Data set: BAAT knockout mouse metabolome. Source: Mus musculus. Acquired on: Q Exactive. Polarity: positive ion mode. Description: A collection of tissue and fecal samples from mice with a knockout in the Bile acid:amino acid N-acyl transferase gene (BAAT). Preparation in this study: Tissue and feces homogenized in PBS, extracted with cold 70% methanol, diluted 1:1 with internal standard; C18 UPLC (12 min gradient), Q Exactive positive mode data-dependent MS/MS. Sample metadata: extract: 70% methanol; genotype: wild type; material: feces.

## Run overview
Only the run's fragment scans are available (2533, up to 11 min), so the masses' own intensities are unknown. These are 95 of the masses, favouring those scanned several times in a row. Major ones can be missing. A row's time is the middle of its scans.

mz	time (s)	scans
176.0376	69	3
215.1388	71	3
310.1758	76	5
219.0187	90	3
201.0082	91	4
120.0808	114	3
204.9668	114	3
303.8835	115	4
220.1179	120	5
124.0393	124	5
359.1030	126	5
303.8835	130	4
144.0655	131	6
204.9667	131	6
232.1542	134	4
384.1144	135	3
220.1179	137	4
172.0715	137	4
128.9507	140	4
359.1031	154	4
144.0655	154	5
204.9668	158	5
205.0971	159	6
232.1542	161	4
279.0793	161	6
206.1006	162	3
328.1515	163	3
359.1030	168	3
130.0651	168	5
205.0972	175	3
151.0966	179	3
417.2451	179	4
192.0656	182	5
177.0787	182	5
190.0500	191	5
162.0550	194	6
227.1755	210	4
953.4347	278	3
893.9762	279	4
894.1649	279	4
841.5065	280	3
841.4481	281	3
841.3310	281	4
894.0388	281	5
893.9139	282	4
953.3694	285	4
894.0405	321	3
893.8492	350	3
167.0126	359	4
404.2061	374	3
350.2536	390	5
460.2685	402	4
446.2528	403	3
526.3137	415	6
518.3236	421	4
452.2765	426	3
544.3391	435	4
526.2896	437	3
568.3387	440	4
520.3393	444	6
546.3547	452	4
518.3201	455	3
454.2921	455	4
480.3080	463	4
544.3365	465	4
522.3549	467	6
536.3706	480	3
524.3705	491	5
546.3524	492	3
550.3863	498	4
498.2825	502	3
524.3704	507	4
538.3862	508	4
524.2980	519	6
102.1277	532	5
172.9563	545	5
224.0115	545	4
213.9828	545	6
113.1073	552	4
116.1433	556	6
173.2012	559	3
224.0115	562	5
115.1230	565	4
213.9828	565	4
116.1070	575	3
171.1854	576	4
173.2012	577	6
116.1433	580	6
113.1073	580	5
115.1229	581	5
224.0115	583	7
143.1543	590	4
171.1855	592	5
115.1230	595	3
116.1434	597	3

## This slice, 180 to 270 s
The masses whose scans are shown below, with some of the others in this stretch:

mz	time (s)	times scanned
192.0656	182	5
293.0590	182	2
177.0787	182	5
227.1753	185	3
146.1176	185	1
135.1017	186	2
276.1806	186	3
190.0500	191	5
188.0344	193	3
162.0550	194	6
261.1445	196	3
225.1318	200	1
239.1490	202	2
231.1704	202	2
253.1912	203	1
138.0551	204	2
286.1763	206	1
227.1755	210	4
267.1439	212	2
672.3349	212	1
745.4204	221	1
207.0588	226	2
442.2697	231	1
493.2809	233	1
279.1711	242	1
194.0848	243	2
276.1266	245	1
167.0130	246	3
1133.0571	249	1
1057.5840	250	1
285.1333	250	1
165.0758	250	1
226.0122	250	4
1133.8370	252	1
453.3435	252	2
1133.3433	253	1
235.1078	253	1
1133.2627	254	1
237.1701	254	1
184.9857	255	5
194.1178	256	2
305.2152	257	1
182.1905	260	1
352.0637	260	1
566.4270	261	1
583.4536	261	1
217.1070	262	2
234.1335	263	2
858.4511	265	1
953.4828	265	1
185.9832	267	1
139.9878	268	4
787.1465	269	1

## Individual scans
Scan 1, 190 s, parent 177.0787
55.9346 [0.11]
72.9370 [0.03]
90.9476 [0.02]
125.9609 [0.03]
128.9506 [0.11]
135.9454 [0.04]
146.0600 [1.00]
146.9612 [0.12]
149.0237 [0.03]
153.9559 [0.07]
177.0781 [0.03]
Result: Tentative composition C8H14KN2+. Another ion of the same compound would help confirm this. Much of the strong signal is not assigned to this ion.

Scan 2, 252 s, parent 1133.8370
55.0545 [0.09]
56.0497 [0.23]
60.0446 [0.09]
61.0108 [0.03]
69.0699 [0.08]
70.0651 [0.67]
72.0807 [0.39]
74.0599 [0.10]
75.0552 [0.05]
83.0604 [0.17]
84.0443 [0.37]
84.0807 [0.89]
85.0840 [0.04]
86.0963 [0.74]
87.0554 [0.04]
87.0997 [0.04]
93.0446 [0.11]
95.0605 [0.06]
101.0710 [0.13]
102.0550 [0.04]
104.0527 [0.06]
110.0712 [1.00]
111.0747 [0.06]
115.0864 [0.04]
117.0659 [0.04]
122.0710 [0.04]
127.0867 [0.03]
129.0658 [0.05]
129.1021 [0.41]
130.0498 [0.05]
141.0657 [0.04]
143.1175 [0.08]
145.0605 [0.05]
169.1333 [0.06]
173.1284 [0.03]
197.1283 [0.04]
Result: Fragments with one fitting formula: 169.1333 C9H17N2O+, 145.0605 C5H9N2O3+, 143.1175 C7H15N2O+, 129.1021 C6H13N2O+, 110.0712 C5H8N3+, 101.0710 C4H9N2O+, 95.0605 C5H7N2+, 93.0446 C5H5N2+, 86.0963 C5H12N+, 84.0807 C5H10N+, 84.0443 C4H6NO+, 83.0604 C4H7N2+, 75.0552 C2H7N2O+, 74.0599 C3H8NO+, 72.0807 C4H10N+, 70.0651 C4H8N+, 69.0699 C5H9+, 60.0446 C2H6NO+, 56.0497 C3H6N+, 55.0545 C4H7+. Often a marker: 110.0712 (histidine immonium), 86.0963 (leucine or isoleucine immonium), 84.0807 (lysine or pipecolate immonium); isomers are possible.

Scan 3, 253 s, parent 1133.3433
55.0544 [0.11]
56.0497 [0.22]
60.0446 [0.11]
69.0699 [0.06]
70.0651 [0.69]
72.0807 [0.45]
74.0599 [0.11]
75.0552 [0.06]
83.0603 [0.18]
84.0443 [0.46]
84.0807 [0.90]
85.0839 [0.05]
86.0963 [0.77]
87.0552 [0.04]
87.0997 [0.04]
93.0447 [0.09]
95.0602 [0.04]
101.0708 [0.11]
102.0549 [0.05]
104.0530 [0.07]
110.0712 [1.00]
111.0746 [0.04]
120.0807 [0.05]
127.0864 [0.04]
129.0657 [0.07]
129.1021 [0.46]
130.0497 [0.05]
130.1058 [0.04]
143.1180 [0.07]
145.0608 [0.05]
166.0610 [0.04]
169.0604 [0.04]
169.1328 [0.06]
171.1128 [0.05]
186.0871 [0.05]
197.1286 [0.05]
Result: Fragments with one fitting formula: 143.1180 C7H15N2O+, 130.0497 C5H8NO3+, 129.1021 C6H13N2O+, 129.0657 C5H9N2O2+, 110.0712 C5H8N3+, 102.0549 C4H8NO2+, 101.0708 C4H9N2O+, 93.0447 C5H5N2+, 86.0963 C5H12N+, 84.0807 C5H10N+, 84.0443 C4H6NO+, 83.0603 C4H7N2+, 75.0552 C2H7N2O+, 74.0599 C3H8NO+, 72.0807 C4H10N+, 70.0651 C4H8N+, 69.0699 C5H9+, 60.0446 C2H6NO+, 56.0497 C3H6N+, 55.0544 C4H7+. Often a marker: 110.0712 (histidine immonium), 86.0963 (leucine or isoleucine immonium), 84.0807 (lysine or pipecolate immonium); isomers are possible.

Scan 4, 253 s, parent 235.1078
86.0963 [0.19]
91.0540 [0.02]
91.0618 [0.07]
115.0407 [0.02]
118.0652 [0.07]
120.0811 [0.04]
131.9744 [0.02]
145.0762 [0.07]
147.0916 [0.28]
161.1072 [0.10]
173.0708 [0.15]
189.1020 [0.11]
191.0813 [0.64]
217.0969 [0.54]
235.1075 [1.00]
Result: Tentatively 4-(2-hydroxyethyl)-6,7-dimethyl-1H-quinoxaline-2,3-dione, Cc1cc2[nH]c(=O)c(=O)n(CCO)c2cc1C (C12H14N2O3, [M+H]+).
Structure candidates for C12H14N2O3 [M+H]+, most likely first: 4-(2-hydroxyethyl)-6,7-dimethyl-1H-quinoxaline-2,3-dione, Cc1cc2[nH]c(=O)c(=O)n(CCO)c2cc1C: 58%; something else: 42%
Annotated peaks: 118.0652 C8H8N+; 120.0811 C8H10N+; 145.0762 C9H9N2+; 147.0916 C9H11N2+; 161.1072 C10H13N2+; 173.0708 C10H9N2O+; 189.1020 C11H13N2O+; 191.0813 C10H11N2O2+; 217.0969 C12H13N2O2+; 235.1075 C12H15N2O3+ precursor

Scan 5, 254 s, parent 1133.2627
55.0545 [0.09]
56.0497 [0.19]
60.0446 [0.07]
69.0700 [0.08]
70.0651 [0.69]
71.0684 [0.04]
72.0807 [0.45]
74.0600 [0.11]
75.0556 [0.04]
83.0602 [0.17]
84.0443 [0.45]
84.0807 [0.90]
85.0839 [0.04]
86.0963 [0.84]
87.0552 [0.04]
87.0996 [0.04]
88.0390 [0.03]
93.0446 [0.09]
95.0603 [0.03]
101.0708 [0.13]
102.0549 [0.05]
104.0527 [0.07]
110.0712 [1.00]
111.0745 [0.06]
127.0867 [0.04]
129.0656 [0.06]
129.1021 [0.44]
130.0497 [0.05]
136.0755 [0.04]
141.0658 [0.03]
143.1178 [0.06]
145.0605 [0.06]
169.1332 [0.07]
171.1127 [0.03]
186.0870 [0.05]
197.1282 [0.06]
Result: Fragments with one fitting formula: 169.1332 C9H17N2O+, 145.0605 C5H9N2O3+, 143.1178 C7H15N2O+, 130.0497 C5H8NO3+, 129.1021 C6H13N2O+, 129.0656 C5H9N2O2+, 110.0712 C5H8N3+, 101.0708 C4H9N2O+, 93.0446 C5H5N2+, 86.0963 C5H12N+, 84.0807 C5H10N+, 84.0443 C4H6NO+, 83.0602 C4H7N2+, 74.0600 C3H8NO+, 72.0807 C4H10N+, 70.0651 C4H8N+, 69.0700 C5H9+, 60.0446 C2H6NO+, 56.0497 C3H6N+, 55.0545 C4H7+. Often a marker: 110.0712 (histidine immonium), 86.0963 (leucine or isoleucine immonium), 84.0807 (lysine or pipecolate immonium); isomers are possible.

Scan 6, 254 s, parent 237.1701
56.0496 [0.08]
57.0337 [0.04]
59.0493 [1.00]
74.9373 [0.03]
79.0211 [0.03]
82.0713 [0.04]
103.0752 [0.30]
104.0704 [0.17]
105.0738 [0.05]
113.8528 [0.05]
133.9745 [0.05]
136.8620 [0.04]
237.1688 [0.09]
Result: C11H25O5+; most likely C11H24O5 as [M+H]+. No structure assigned. Class: Organooxygen compounds. A better scan would help confirm this.
Annotated peaks: 57.0337 C3H5O+; 59.0493 C3H7O+; 103.0752 C5H11O2+; 237.1688 C11H25O5+ precursor

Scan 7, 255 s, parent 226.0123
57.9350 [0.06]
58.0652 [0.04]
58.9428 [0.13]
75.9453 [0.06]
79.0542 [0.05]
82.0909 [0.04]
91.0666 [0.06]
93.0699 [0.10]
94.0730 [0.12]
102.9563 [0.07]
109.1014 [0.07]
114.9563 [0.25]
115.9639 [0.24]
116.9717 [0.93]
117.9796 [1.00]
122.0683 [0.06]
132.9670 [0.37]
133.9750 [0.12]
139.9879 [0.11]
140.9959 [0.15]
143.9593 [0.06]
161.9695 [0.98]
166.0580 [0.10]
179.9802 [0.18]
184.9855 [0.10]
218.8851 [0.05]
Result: Likely inorganic or metal-containing ion.

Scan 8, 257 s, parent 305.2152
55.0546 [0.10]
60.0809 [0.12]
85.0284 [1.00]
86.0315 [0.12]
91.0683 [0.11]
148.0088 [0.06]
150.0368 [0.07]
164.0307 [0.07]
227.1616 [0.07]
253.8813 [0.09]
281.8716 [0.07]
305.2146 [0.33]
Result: Fragments with one fitting formula: 85.0284 C4H5O2+, 60.0809 C3H10N+, 55.0546 C4H7+. Often a marker: 85.0284 (the acylcarnitine marker); isomers are possible.

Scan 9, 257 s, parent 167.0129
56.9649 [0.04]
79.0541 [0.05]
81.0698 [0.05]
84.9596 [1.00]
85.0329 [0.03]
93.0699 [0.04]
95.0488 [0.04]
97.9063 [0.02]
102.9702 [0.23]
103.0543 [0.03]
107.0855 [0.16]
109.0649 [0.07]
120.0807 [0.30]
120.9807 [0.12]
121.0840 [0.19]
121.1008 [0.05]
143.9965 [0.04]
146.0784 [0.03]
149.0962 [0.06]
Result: Likely inorganic or metal-containing ion.

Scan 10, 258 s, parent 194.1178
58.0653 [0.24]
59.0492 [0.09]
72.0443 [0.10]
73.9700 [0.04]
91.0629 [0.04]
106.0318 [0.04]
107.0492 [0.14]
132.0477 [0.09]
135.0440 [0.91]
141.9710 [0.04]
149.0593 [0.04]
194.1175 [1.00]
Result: Tentatively (4-carboxyphenyl)methyl-trimethylazanium, C[N+](C)(C)Cc1ccc(C(=O)O)cc1 (C11H16NO2, [M]+).
Structure candidates for C11H16NO2 [M]+, most likely first: (4-carboxyphenyl)methyl-trimethylazanium, C[N+](C)(C)Cc1ccc(C(=O)O)cc1: 55%; (3-carboxyphenyl)methyl-trimethylazanium, C[N+](C)(C)Cc1cccc(C(=O)O)c1: 6%; something else: 39%
Annotated peaks: 58.0653 C3H8N+; 59.0492 C3H7O+; 72.0443 C3H6NO+; 107.0492 C7H7O+; 135.0440 C8H7O2+; 149.0593 C9H9O2+; 194.1175 C11H16NO2+ precursor

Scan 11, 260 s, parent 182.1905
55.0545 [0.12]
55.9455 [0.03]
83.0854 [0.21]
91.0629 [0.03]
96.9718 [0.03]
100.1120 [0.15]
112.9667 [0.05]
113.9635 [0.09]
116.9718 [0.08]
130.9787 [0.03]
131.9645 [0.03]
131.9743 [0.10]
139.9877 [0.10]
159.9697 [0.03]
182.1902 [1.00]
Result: The ion is C12H24N+.

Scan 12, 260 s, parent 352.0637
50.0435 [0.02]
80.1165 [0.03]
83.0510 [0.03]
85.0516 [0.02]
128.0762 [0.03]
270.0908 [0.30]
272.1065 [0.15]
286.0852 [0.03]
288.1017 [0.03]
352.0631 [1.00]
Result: Tentative composition C19H14NO4S+.
Annotated peaks: 270.0908 C19H12NO+; 272.1065 C19H14NO+; 286.0852 C19H12NO2+; 288.1017 C19H14NO2+; 352.0631 C19H14NO4S+ precursor

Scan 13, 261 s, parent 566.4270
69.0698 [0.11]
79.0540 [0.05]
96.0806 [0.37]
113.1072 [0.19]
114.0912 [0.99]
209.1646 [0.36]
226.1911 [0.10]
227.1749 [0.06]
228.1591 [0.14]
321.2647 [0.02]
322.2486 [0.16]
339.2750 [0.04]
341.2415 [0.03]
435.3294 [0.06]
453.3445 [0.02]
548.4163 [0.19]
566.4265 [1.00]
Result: Tentatively O=C1CCCCCNC(=O)CCCCCNC(=O)CCCCCNC(=O)CCCCCNC(=O)CCCCCN1 (C30H55N5O5, [M+H]+).
Structure candidates for C30H55N5O5 [M+H]+, most likely first: O=C1CCCCCNC(=O)CCCCCNC(=O)CCCCCNC(=O)CCCCCNC(=O)CCCCCN1: 57%; something else: 43%
Annotated peaks: 69.0698 C5H9+; 79.0540 C6H7+; 96.0806 C6H10N+; 113.1072 C6H13N2+; 114.0912 C6H12NO+; 209.1646 C12H21N2O+; 226.1911 C12H24N3O+; 227.1749 C12H23N2O2+; 228.1591 C12H22NO3+; 322.2486 C18H32N3O2+; 548.4163 C30H54N5O4+; 566.4265 C30H56N5O5+ precursor

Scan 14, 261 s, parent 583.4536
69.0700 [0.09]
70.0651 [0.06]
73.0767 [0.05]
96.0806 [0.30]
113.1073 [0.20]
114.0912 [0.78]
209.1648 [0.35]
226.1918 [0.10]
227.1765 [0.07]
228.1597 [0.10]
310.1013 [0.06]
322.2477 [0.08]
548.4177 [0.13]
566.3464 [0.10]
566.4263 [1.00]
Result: Appears at about the same time as scan 13, and together they fit one molecule, C30H55N5O5, as [M+H]+ there and [M+NH4]+ here. Tentatively O=C1CCCCCNC(=O)CCCCCNC(=O)CCCCCNC(=O)CCCCCNC(=O)CCCCCN1 (C30H55N5O5, [M+NH4]+).
Structure candidates for C30H55N5O5 [M+NH4]+, most likely first: O=C1CCCCCNC(=O)CCCCCNC(=O)CCCCCNC(=O)CCCCCNC(=O)CCCCCN1: 67%; something else: 33%
Annotated peaks: 69.0700 C5H9+; 70.0651 C4H8N+; 73.0767 C3H9N2+; 96.0806 C6H10N+; 113.1073 C6H13N2+; 114.0912 C6H12NO+; 209.1648 C12H21N2O+; 226.1918 C12H24N3O+; 228.1597 C12H22NO3+; 322.2477 C18H32N3O2+; 548.4177 C30H54N5O4+; 566.4263 C30H56N5O5+

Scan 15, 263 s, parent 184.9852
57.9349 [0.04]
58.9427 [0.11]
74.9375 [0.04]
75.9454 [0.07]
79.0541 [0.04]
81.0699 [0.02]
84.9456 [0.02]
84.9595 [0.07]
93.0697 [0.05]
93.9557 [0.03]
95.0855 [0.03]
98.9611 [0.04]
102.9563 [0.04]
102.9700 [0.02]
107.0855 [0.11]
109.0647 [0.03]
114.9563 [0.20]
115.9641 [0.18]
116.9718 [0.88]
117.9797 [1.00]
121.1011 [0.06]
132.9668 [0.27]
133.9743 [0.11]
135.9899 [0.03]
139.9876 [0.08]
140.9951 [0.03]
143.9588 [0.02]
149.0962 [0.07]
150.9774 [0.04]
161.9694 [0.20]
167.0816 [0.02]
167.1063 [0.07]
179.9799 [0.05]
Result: Likely inorganic or metal-containing ion.

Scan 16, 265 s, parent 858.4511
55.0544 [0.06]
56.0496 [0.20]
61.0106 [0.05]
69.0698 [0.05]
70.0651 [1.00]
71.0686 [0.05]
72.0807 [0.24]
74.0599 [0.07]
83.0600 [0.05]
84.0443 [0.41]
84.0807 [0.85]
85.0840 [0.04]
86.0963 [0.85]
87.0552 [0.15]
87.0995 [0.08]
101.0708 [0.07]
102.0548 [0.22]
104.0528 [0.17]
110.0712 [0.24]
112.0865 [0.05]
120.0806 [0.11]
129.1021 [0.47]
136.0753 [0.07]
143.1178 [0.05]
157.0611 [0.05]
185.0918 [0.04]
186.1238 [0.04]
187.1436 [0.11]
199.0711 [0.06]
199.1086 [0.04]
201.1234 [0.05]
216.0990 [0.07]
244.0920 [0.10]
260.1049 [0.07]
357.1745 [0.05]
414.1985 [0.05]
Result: Fragments with one fitting formula: 157.0611 C6H9N2O3+, 143.1178 C7H15N2O+, 136.0753 C8H10NO+, 129.1021 C6H13N2O+, 120.0806 C8H10N+, 110.0712 C5H8N3+, 102.0548 C4H8NO2+, 101.0708 C4H9N2O+, 87.0552 C3H7N2O+, 86.0963 C5H12N+, 84.0807 C5H10N+, 84.0443 C4H6NO+, 74.0599 C3H8NO+, 72.0807 C4H10N+, 70.0651 C4H8N+, 69.0698 C5H9+, 56.0496 C3H6N+, 55.0544 C4H7+. Often a marker: 110.0712 (histidine immonium), 86.0963 (leucine or isoleucine immonium), 84.0807 (lysine or pipecolate immonium); isomers are possible.

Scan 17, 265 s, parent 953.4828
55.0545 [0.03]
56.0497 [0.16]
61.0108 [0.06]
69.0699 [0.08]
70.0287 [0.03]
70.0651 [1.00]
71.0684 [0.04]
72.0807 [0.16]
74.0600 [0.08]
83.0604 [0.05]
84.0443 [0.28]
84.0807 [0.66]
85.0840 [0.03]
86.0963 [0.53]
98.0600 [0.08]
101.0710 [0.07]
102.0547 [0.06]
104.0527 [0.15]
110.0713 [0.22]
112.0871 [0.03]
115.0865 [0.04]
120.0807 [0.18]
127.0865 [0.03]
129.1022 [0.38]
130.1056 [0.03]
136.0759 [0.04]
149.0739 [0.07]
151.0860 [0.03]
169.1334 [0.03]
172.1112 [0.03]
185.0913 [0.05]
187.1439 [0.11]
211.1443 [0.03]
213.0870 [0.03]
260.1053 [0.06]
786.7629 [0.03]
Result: Fragments with one fitting formula: 129.1022 C6H13N2O+, 120.0807 C8H10N+, 110.0713 C5H8N3+, 102.0547 C4H8NO2+, 101.0710 C4H9N2O+, 98.0600 C5H8NO+, 86.0963 C5H12N+, 84.0807 C5H10N+, 84.0443 C4H6NO+, 74.0600 C3H8NO+, 72.0807 C4H10N+, 70.0651 C4H8N+, 69.0699 C5H9+, 56.0497 C3H6N+. Often a marker: 120.0807 (phenylalanine immonium), 110.0713 (histidine immonium), 86.0963 (leucine or isoleucine immonium); isomers are possible.

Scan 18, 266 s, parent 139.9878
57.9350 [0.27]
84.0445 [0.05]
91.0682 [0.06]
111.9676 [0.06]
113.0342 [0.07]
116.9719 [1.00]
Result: Likely inorganic or metal-containing ion.

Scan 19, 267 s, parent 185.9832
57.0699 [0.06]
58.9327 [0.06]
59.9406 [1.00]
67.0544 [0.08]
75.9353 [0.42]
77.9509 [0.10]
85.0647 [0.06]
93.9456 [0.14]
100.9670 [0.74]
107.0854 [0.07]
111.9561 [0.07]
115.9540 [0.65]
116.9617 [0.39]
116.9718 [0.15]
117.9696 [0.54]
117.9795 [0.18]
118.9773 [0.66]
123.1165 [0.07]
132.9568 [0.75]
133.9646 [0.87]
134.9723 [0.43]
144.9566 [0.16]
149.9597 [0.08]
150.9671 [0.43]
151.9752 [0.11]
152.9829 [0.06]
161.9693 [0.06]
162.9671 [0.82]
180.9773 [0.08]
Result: Likely inorganic or metal-containing ion.

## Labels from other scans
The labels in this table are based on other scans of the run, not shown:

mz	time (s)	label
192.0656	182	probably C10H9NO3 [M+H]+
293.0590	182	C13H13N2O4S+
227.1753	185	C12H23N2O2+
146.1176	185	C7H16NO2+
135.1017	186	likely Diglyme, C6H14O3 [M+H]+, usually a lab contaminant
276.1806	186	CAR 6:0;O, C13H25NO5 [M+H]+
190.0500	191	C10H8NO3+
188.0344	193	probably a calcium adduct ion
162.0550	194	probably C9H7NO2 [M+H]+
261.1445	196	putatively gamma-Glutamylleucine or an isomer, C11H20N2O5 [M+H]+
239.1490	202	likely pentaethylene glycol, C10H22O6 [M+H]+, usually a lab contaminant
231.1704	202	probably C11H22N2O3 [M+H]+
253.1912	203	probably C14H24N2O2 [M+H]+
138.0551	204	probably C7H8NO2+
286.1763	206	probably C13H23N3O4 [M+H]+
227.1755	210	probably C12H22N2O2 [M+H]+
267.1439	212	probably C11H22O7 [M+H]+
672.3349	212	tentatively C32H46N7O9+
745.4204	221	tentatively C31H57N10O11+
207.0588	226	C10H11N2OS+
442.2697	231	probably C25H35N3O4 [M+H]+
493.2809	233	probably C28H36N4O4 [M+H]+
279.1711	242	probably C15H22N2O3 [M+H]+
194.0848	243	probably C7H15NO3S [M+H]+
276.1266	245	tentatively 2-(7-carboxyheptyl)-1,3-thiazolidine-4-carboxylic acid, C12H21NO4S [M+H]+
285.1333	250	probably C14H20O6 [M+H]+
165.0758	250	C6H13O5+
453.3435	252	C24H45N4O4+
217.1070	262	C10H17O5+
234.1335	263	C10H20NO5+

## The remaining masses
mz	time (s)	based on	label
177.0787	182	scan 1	tentatively C8H14KN2+ (the spectrum may be mixed)
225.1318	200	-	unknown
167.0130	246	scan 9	probably an inorganic or metal-containing ion
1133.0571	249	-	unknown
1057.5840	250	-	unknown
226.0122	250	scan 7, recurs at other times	probably an inorganic or metal-containing ion (perhaps background, or a peak's tail)
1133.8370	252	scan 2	unknown
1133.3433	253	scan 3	unknown
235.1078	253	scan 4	tentatively 4-(2-hydroxyethyl)-6,7-dimethyl-1H-quinoxaline-2,3-dione, C12H14N2O3 [M+H]+
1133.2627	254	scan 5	unknown
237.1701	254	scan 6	probably C11H24O5 [M+H]+
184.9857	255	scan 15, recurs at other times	probably an inorganic or metal-containing ion (perhaps background, or a peak's tail)
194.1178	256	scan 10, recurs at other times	tentatively (4-carboxyphenyl)methyl-trimethylazanium, C11H16NO2 [M]+, usually a lab contaminant (perhaps background, or a peak's tail)
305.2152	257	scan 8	unknown
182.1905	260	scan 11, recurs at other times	probably C12H24N+ (perhaps background, or a peak's tail)
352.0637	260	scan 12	tentatively C19H14NO4S+
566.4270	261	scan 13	tentatively O=C1CCCCCNC(=O)CCCCCNC(=O)CCCCCNC(=O)CCCCCNC(=O)CCCCCN1, C30H55N5O5 [M+H]+, usually a lab contaminant
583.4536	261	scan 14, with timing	probably [M+NH4]+ of the molecule that gives 566.4270 (C30H55N5O5), usually a lab contaminant
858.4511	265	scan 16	unknown
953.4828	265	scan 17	unknown
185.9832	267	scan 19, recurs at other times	probably an inorganic or metal-containing ion (perhaps background, or a peak's tail)
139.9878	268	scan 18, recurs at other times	probably an inorganic or metal-containing ion (perhaps background, or a peak's tail)
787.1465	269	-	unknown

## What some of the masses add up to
- At 261 s, 2 masses probably come from one molecule, tentatively O=C1CCCCCNC(=O)CCCCCNC(=O)CCCCCNC(=O)CCCCCNC(=O)CCCCCN1 (C30H55N5O5), usually a lab contaminant: 566.4270 [M+H]+ and 583.4536 [M+NH4]+.